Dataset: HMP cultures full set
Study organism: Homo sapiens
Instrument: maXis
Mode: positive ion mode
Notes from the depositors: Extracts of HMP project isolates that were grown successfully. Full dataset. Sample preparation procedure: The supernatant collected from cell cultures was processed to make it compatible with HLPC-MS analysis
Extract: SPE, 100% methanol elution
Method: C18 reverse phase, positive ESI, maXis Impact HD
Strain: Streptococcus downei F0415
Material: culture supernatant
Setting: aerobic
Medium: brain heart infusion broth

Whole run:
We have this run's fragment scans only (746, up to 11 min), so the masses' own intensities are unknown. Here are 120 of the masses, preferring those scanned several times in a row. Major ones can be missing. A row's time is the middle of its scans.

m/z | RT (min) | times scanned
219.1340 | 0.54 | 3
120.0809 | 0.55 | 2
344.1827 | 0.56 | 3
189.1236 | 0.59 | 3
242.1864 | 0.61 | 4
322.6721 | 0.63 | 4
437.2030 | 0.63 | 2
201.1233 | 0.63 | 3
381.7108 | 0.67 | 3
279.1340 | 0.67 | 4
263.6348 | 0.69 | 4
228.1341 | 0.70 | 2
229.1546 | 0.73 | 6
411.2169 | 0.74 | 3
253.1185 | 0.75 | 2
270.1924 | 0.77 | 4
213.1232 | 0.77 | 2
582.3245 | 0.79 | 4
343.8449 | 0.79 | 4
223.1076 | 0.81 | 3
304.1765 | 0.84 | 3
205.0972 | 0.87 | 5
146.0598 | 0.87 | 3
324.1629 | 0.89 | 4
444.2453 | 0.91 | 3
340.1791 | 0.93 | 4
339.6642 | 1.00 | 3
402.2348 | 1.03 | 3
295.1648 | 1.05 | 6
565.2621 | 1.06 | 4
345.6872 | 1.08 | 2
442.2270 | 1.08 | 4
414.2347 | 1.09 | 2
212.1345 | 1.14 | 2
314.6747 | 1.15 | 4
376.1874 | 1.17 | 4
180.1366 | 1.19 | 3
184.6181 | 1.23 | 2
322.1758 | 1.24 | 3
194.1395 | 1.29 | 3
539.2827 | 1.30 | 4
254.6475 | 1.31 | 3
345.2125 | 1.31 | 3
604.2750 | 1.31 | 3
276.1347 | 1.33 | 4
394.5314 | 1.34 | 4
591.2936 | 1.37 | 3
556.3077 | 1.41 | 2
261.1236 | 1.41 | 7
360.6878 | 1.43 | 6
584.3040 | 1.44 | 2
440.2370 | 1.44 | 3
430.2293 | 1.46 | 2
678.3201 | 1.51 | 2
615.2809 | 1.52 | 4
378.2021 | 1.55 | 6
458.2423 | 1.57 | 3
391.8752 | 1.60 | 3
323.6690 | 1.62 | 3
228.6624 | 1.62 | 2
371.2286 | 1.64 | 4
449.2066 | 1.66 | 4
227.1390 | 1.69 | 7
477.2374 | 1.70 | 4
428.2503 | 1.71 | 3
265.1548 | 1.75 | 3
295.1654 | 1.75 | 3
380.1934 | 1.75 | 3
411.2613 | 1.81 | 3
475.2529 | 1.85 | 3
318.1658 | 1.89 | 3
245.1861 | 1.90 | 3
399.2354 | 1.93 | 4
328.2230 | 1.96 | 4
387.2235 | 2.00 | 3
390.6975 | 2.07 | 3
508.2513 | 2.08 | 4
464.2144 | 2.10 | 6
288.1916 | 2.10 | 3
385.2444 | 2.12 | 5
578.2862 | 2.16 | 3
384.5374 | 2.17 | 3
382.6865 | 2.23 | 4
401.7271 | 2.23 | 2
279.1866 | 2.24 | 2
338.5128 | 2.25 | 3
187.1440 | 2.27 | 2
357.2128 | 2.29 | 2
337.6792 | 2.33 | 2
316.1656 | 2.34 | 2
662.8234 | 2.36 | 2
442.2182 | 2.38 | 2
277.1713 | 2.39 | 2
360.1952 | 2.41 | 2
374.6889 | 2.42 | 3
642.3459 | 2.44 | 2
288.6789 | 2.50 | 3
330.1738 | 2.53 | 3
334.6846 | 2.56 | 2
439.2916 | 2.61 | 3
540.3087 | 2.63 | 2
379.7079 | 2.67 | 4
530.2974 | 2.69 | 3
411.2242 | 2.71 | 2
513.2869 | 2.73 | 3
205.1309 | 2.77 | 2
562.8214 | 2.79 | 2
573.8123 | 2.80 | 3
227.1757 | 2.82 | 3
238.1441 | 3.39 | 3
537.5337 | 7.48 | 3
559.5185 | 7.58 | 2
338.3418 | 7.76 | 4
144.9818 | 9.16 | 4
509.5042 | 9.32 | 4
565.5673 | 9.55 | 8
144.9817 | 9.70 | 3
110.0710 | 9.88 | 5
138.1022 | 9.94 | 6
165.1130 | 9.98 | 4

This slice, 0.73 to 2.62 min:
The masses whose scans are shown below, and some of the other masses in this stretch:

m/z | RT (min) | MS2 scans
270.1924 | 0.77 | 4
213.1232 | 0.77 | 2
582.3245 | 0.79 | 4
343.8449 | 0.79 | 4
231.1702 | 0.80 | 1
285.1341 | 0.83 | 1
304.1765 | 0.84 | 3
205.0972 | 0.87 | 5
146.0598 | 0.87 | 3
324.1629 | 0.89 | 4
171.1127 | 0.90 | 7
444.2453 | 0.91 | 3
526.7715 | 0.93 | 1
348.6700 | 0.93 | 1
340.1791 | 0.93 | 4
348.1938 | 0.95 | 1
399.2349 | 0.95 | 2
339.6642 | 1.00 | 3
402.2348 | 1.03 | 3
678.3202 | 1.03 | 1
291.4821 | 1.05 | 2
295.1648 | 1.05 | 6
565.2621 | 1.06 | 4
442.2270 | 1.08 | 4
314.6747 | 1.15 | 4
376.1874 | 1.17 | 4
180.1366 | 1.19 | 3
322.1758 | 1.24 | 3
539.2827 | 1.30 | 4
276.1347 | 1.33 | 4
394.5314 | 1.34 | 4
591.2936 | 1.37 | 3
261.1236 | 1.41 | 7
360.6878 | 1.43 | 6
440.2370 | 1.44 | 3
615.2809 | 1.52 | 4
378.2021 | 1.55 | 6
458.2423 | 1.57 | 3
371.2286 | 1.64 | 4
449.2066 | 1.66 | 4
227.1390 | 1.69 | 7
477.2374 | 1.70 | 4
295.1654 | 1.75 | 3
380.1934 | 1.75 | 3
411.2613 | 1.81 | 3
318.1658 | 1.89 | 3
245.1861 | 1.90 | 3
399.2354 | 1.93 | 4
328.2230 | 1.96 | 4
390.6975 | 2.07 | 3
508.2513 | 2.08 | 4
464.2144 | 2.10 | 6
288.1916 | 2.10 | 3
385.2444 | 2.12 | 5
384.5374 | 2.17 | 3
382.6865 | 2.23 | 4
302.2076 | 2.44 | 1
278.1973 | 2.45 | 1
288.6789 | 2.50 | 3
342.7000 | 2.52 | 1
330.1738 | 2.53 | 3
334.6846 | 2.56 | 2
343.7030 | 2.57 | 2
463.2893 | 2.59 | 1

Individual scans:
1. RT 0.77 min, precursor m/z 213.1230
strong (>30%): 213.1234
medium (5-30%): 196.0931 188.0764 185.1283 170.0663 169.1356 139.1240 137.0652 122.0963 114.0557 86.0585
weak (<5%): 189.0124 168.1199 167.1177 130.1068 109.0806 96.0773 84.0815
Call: Ion C10H17N2O3+, likely [M+H]+ of C10H16N2O3; structure open.

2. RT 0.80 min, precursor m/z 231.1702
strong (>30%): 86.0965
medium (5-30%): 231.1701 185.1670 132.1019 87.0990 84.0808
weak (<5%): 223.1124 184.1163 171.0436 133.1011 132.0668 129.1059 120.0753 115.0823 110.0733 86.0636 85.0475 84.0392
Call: Ion C11H23N2O3+, likely [M+H]+ of C11H22N2O3; structure open. Estimated probability 0.92. Class: Carboxylic acids and derivatives. This scan alone may not settle the call.
Fragment ions:
  m/z 231.1701 C11H23N2O3+ precursor
  m/z 132.1019 C6H14NO2+ loss of C5H9NO
  m/z 86.0965 C5H12N+ loss of C6H11NO3
  m/z 84.0808 C5H10N+ loss of C6H13NO3

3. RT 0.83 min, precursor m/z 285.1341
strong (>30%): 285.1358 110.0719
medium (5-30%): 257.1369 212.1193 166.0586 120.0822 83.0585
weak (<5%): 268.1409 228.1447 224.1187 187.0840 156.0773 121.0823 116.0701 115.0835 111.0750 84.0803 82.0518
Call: Ion C15H17N4O2+, likely [M+H]+ of C15H16N4O2; structure open. This scan alone may not settle the call. Estimated probability 0.75.
Possible structures for C15H16N4O2 [M+H]+ (probability):
  CYCLO(-HIS-PHE), O=C1NC(Cc2cnc[nH]2)C(=O)NC1Cc1ccccc1, p=0.27
  other, p=0.73
Fragment ions:
  m/z 285.1358 C15H17N4O2+ precursor
  m/z 257.1369 C14H17N4O+ loss of CO
  m/z 224.1187 C14H14N3+ loss of CH3NO2
  m/z 156.0773 C6H10N3O2+ loss of C9H7N
  m/z 116.0701 C5H10NO2+ loss of C10H7N3
  m/z 84.0803 C5H10N+

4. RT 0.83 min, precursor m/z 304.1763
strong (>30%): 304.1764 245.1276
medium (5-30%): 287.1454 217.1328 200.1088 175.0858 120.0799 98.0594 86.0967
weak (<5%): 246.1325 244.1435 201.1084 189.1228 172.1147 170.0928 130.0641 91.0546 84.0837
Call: [M+H]+ of C15H21N5O2; probably N=C(N)NCCCC1NC(=O)C(Cc2ccccc2)NC1=O or a near isomer. Estimated probability 0.73. Class: Carboxylic acids and derivatives.
Fragment ions:
  m/z 304.1764 C15H22N5O2+ precursor
  m/z 245.1276 C14H17N2O2+ loss of CH5N3
  m/z 244.1435 C14H18N3O+ loss of CH4N2O
  m/z 217.1328 C13H17N2O+ loss of C2H5N3O
  m/z 175.0858 C10H11N2O+ loss of C5H11N3O
  m/z 170.0928 C7H12N3O2+ loss of C8H10N2
  m/z 130.0641 C9H8N+ loss of C6H14N4O2
  m/z 120.0799 C8H10N+ loss of C7H12N4O2
  m/z 98.0594 C5H8NO+
  m/z 91.0546 C7H7+
  m/z 86.0967 C5H12N+

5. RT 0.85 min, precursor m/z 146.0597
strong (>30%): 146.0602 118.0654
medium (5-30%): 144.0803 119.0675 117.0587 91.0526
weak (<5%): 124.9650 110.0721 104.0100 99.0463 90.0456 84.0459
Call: Composition C9H8NO+; not identified further. This scan alone may not settle the call. Estimated probability 0.97.
Fragment ions:
  m/z 146.0602 C9H8NO+ precursor
  m/z 118.0654 C8H8N+ loss of CO
  m/z 91.0526 C7H7+ loss of C2HNO

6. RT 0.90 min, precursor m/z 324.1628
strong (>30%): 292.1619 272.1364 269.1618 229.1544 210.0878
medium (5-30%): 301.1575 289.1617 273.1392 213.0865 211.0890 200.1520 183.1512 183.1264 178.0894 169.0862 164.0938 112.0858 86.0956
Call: By mass alone: 86.0956 C5H12N+. No formula scored well. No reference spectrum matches.

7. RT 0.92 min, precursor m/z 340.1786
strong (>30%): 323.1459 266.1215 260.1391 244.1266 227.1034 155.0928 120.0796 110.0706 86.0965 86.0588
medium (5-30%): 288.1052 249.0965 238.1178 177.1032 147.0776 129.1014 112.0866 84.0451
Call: Tentatively Alogliptin, Cn1c(=O)cc(N2CCCC(N)C2)n(Cc2ccccc2C#N)c1=O or a related isomer (C18H21N5O2, [M+H]+). This scan alone may not settle the call. Estimated probability 0.53.
Possible structures for C18H21N5O2 [M+H]+ (probability):
  Alogliptin, Cn1c(=O)cc(N2CCCC(N)C2)n(Cc2ccccc2C#N)c1=O, p=0.33
  other, p=0.67
Fragment ions:
  m/z 260.1391 C14H18N3O2+ loss of C4H4N2
  m/z 227.1034 C13H13N3O+•
  m/z 155.0928 C6H11N4O+ loss of C12H11NO
  m/z 147.0776 C8H9N3+•
  m/z 129.1014 C6H13N2O+
  m/z 120.0796 C8H10N+
  m/z 112.0866 C5H10N3+
  m/z 110.0706 C5H8N3+
  m/z 86.0965 C5H12N+
  m/z 86.0588 C4H8NO+
  m/z 84.0451 C4H6NO+

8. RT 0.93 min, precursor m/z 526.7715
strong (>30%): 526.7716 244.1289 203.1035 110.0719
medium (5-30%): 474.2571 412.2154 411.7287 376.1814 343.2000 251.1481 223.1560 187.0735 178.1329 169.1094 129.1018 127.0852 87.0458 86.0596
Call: By mass alone: 86.0596 C4H8NO+. No formula scored well. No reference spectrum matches.

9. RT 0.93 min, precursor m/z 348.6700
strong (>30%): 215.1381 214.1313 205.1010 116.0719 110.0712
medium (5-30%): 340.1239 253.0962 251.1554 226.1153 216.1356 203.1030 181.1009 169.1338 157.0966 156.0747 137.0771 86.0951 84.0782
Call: By mass alone: 86.0951 C5H12N+. Commonly read as 86.0951 (leucine or isoleucine immonium), though other structures fit. No formula scored well. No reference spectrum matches.

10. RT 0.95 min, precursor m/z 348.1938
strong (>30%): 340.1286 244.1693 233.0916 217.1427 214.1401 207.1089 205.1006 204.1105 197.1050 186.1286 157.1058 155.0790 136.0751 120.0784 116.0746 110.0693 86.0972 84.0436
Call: By mass alone: 86.0972 C5H12N+, 84.0436 C4H6NO+. Commonly read as 86.0972 (leucine or isoleucine immonium), 84.0436 (glutamate or glutamine fragment), though other structures fit. No formula scored well. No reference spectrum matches.

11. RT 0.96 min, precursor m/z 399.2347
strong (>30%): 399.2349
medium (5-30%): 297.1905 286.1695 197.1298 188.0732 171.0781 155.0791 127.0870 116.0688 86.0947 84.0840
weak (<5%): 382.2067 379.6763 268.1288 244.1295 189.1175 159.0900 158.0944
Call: Ion C17H31N6O5+, likely [M+H]+ of C17H30N6O5; structure open. This scan alone may not settle the call. Estimated probability 0.85.
Possible structures for C17H30N6O5 [M+H]+ (probability):
  CC(C)CC(NC(=O)C1CCC(=O)N1)C(=O)NC(CCCN=C(N)N)C(=O)O, p=0.12
  Pyroglutamylisoleucylarginine, CCC(C)C(NC(=O)C1CCC(=O)N1)C(=O)NC(CCCN=C(N)N)C(=O)O, p=0.05
  other, p=0.83
Fragment ions:
  m/z 399.2349 C17H31N6O5+ precursor
  m/z 382.2067 C17H28N5O5+ loss of NH3
  m/z 297.1905 C14H25N4O3+ loss of C3H6N2O2
  m/z 268.1288 C12H18N3O4+ loss of C5H13N3O
  m/z 171.0781 C10H9N3+•
  m/z 159.0900 C10H11N2+
  m/z 155.0791 C5H9N5O+•
  m/z 127.0870 C6H11N2O+

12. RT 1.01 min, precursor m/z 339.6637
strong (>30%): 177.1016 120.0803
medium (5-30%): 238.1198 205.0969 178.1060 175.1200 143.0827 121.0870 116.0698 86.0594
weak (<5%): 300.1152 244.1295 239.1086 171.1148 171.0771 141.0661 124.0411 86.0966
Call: By mass alone: 120.0803 C8H10N+, 116.0698 C5H10NO2+, 86.0594 C4H8NO+. Commonly read as 120.0803 (phenylalanine immonium), though other structures fit. No formula scored well. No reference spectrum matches.

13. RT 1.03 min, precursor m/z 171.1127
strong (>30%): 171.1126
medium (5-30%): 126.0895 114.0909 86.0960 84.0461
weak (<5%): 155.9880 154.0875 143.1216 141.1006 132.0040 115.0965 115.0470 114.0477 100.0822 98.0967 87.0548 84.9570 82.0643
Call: Ion C8H15N2O2+, likely [M+H]+ of C8H14N2O2; structure open.

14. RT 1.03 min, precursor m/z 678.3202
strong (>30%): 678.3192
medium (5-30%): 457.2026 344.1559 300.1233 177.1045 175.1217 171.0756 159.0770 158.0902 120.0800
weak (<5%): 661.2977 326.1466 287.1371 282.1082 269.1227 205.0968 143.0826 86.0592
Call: Ion C29H44N9O10+, likely [M+H]+ of C29H43N9O10; structure open. Estimated probability 0.89. Class: Carboxylic acids and derivatives. This scan alone may not settle the call.
Possible structures for C29H43N9O10 [M+H]+ (probability):
  NCC(=O)NC(Cc1ccccc1)C(=O)N1CC(O)CC1C(=O)NCC(=O)NC(CCC(=O)O)C(=O)NC(CCCN=C(N)N)C(=O)O, p=0.13
  other, p=0.87
Fragment ions:
  m/z 678.3192 C29H44N9O10+ precursor
  m/z 205.0968 C11H13N2O2+
  m/z 175.1217 C11H15N2+
  m/z 171.0756 C7H11N2O3+
  m/z 159.0770 C6H11N2O3+
  m/z 120.0800 C8H10N+
  m/z 86.0592 C4H8NO+

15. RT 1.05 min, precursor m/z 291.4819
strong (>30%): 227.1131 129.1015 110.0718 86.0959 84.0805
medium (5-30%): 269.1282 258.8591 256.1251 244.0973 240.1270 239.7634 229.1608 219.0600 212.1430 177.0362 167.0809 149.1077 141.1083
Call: By mass alone: 86.0959 C5H12N+, 84.0805 C5H10N+. Commonly read as 86.0959 (leucine or isoleucine immonium), 84.0805 (lysine or pipecolate immonium), though other structures fit. No formula scored well. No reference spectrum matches.

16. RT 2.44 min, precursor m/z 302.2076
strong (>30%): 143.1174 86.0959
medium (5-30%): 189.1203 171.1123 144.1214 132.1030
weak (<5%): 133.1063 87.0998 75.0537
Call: Ion C14H28N3O4+, likely [M+H]+ of C14H27N3O4; structure open. Estimated probability 0.99.
Possible structures for C14H27N3O4 [M+H]+ (probability):
  Gly-Ile-Ile, CCC(C)C(NC(=O)C(NC(=O)CN)C(C)CC)C(=O)O, p=0.17
  Gly-Leu-Ile, CCC(C)C(NC(=O)C(CC(C)C)NC(=O)CN)C(=O)O, p=0.05
  Gly-Ile-Leu, CCC(C)C(NC(=O)CN)C(=O)NC(CC(C)C)C(=O)O, p=0.04
  other, p=0.74
Fragment ions:
  m/z 171.1123 C8H15N2O2+ loss of C6H13NO2
  m/z 143.1174 C7H15N2O+ loss of C7H13NO3
  m/z 86.0959 C5H12N+

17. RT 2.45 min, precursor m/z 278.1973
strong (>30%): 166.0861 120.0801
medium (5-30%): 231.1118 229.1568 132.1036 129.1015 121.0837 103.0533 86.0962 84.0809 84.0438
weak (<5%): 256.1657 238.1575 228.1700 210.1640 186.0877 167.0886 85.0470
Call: By mass alone: 86.0962 C5H12N+, 84.0809 C5H10N+. Commonly read as 86.0962 (leucine or isoleucine immonium), though other structures fit. Formula candidates: C13H28NO5+ 0.12. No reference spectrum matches.

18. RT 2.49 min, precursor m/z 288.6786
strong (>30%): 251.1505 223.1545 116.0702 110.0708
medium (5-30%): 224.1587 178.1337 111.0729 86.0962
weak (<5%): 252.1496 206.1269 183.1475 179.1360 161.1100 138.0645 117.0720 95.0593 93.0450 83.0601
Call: By mass alone: 86.0962 C5H12N+. Commonly read as 86.0962 (leucine or isoleucine immonium), though other structures fit. No formula scored well. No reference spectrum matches.

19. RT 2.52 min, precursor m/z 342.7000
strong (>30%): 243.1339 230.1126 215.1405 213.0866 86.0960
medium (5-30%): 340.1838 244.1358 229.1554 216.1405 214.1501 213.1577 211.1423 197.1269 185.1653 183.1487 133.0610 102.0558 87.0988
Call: By mass alone: 102.0558 C4H8NO2+, 86.0960 C5H12N+. Commonly read as 86.0960 (leucine or isoleucine immonium), though other structures fit. No formula scored well. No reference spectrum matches.

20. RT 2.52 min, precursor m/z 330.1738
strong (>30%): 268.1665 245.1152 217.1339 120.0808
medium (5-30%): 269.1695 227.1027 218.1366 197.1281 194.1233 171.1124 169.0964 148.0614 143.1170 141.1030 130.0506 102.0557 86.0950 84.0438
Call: By mass alone: 120.0808 C8H10N+, 102.0557 C4H8NO2+, 86.0950 C5H12N+, 84.0438 C4H6NO+. Commonly read as 120.0808 (phenylalanine immonium), though other structures fit. No formula scored well. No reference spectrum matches.

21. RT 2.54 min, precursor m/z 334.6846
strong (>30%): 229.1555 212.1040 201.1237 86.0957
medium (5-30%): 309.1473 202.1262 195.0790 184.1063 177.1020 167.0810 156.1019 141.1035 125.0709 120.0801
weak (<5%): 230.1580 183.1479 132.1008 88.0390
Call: By mass alone: 120.0801 C8H10N+, 86.0957 C5H12N+. Commonly read as 86.0957 (leucine or isoleucine immonium), though other structures fit. No formula scored well. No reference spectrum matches.

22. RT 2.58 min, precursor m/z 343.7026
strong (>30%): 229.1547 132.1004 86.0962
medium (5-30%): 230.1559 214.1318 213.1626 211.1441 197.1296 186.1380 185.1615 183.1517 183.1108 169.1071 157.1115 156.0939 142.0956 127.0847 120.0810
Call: By mass alone: 120.0810 C8H10N+, 86.0962 C5H12N+. Commonly read as 86.0962 (leucine or isoleucine immonium), though other structures fit. No formula scored well. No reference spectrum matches.

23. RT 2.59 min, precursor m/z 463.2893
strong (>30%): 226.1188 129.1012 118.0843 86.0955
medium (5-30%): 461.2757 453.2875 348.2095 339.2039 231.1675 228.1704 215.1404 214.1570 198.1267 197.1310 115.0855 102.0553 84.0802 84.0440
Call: By mass alone: 115.0855 C5H11N2O+, 102.0553 C4H8NO2+, 86.0955 C5H12N+, 84.0802 C5H10N+, 84.0440 C4H6NO+. Commonly read as 86.0955 (leucine or isoleucine immonium), 84.0802 (lysine or pipecolate immonium), though other structures fit. No formula scored well. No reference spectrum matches.

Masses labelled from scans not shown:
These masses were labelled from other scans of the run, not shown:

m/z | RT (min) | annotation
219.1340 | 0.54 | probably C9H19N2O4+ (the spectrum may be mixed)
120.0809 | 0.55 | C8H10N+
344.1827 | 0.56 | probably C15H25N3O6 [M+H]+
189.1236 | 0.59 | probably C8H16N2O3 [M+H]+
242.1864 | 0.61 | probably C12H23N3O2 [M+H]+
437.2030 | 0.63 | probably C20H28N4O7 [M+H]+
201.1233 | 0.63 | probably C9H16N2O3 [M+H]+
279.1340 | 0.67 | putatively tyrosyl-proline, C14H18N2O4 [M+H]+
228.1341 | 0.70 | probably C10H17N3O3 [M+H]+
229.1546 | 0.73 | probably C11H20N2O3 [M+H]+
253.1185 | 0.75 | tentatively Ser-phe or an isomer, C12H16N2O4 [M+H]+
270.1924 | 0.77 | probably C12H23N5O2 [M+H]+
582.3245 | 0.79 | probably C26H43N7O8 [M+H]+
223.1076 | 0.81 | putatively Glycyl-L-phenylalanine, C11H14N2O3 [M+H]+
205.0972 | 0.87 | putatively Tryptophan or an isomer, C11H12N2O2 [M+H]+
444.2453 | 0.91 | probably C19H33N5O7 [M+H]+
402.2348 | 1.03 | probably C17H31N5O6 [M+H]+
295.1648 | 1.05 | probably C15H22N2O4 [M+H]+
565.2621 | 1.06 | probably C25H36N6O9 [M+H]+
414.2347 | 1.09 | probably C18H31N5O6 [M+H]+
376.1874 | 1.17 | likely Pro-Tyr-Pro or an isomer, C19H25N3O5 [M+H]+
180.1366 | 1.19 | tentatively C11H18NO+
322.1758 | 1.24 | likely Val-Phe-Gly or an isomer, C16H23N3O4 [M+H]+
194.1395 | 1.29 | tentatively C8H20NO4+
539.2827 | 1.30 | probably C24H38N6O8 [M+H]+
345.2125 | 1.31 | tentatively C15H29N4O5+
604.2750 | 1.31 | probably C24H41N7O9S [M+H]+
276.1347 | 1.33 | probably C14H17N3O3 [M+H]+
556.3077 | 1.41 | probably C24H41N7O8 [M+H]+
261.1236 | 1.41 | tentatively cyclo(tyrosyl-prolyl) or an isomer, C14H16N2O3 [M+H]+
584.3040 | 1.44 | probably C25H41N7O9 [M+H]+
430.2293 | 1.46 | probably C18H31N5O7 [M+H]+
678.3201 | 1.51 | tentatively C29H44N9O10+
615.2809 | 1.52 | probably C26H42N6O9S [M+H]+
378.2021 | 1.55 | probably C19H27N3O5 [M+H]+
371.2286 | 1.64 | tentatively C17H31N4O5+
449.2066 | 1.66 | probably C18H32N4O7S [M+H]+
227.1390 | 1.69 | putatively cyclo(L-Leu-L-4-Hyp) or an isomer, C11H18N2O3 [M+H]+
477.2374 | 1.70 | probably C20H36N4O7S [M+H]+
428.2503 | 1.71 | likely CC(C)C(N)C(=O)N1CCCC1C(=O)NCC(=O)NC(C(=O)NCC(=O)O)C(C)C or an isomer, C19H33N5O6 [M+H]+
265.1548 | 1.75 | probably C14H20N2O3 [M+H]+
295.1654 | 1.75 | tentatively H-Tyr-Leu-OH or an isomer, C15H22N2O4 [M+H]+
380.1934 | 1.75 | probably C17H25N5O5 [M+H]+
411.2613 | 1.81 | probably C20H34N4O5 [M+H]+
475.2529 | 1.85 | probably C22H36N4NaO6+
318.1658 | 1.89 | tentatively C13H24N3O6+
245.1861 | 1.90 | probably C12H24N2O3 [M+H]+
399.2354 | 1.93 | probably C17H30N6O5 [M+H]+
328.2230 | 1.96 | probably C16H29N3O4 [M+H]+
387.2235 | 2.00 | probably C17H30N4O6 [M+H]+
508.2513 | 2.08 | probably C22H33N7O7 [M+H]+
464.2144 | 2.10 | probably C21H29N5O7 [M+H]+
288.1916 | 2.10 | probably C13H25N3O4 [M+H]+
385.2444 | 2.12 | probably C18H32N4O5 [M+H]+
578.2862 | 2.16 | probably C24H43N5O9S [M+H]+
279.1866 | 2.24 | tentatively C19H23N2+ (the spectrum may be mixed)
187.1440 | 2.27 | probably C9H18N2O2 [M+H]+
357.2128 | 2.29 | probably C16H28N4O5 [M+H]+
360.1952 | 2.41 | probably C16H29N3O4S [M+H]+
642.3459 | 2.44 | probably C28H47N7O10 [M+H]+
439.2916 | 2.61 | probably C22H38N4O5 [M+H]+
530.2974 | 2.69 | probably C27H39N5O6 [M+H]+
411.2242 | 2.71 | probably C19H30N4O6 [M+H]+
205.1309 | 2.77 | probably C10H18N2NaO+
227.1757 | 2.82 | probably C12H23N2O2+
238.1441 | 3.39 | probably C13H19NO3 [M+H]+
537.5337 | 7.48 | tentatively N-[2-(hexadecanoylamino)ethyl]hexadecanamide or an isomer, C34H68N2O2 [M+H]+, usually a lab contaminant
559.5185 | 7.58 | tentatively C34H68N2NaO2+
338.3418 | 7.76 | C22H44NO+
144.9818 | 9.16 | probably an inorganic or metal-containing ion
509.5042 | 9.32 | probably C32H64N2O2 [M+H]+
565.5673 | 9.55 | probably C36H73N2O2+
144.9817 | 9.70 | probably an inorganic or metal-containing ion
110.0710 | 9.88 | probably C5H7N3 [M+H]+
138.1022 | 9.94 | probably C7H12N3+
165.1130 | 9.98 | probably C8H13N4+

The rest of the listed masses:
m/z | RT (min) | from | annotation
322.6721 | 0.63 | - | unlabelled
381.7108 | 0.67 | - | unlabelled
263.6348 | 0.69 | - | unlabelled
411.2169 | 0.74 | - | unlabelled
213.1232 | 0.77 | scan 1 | probably C10H16N2O3 [M+H]+
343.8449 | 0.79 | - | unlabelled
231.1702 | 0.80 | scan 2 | probably C11H22N2O3 [M+H]+
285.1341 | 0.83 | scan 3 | probably C15H16N4O2 [M+H]+
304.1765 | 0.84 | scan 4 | likely N=C(N)NCCCC1NC(=O)C(Cc2ccccc2)NC1=O or an isomer, C15H21N5O2 [M+H]+
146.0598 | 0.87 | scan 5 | probably C9H8NO+
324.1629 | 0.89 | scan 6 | unlabelled
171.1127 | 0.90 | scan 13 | probably C8H14N2O2 [M+H]+
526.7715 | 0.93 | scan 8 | unlabelled
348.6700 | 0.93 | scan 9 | unlabelled
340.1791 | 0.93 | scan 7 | tentatively Alogliptin or an isomer, C18H21N5O2 [M+H]+
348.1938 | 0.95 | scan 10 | unlabelled
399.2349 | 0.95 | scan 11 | probably C17H30N6O5 [M+H]+
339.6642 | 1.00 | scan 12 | unlabelled
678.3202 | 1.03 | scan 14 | probably C29H43N9O10 [M+H]+
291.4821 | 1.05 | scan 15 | unlabelled
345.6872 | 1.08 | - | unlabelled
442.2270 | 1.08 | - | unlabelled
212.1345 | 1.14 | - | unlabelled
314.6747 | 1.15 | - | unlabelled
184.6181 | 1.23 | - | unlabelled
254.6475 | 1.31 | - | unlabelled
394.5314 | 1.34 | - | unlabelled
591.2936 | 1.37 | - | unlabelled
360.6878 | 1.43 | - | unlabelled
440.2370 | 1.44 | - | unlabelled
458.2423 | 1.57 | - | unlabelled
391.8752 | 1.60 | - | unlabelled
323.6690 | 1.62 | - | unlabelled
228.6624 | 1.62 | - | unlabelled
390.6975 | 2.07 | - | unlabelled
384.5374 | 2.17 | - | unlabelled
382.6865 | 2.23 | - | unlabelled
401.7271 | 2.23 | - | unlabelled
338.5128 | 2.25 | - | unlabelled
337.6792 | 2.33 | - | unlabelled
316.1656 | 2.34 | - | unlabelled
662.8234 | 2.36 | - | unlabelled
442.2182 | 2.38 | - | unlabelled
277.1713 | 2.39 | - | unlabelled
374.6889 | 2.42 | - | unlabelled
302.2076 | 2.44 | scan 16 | probably C14H27N3O4 [M+H]+
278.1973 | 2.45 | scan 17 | unlabelled
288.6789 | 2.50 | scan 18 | unlabelled
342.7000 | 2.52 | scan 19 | unlabelled
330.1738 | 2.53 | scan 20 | unlabelled
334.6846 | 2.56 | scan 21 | unlabelled
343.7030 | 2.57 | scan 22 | unlabelled
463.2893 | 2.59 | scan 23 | unlabelled
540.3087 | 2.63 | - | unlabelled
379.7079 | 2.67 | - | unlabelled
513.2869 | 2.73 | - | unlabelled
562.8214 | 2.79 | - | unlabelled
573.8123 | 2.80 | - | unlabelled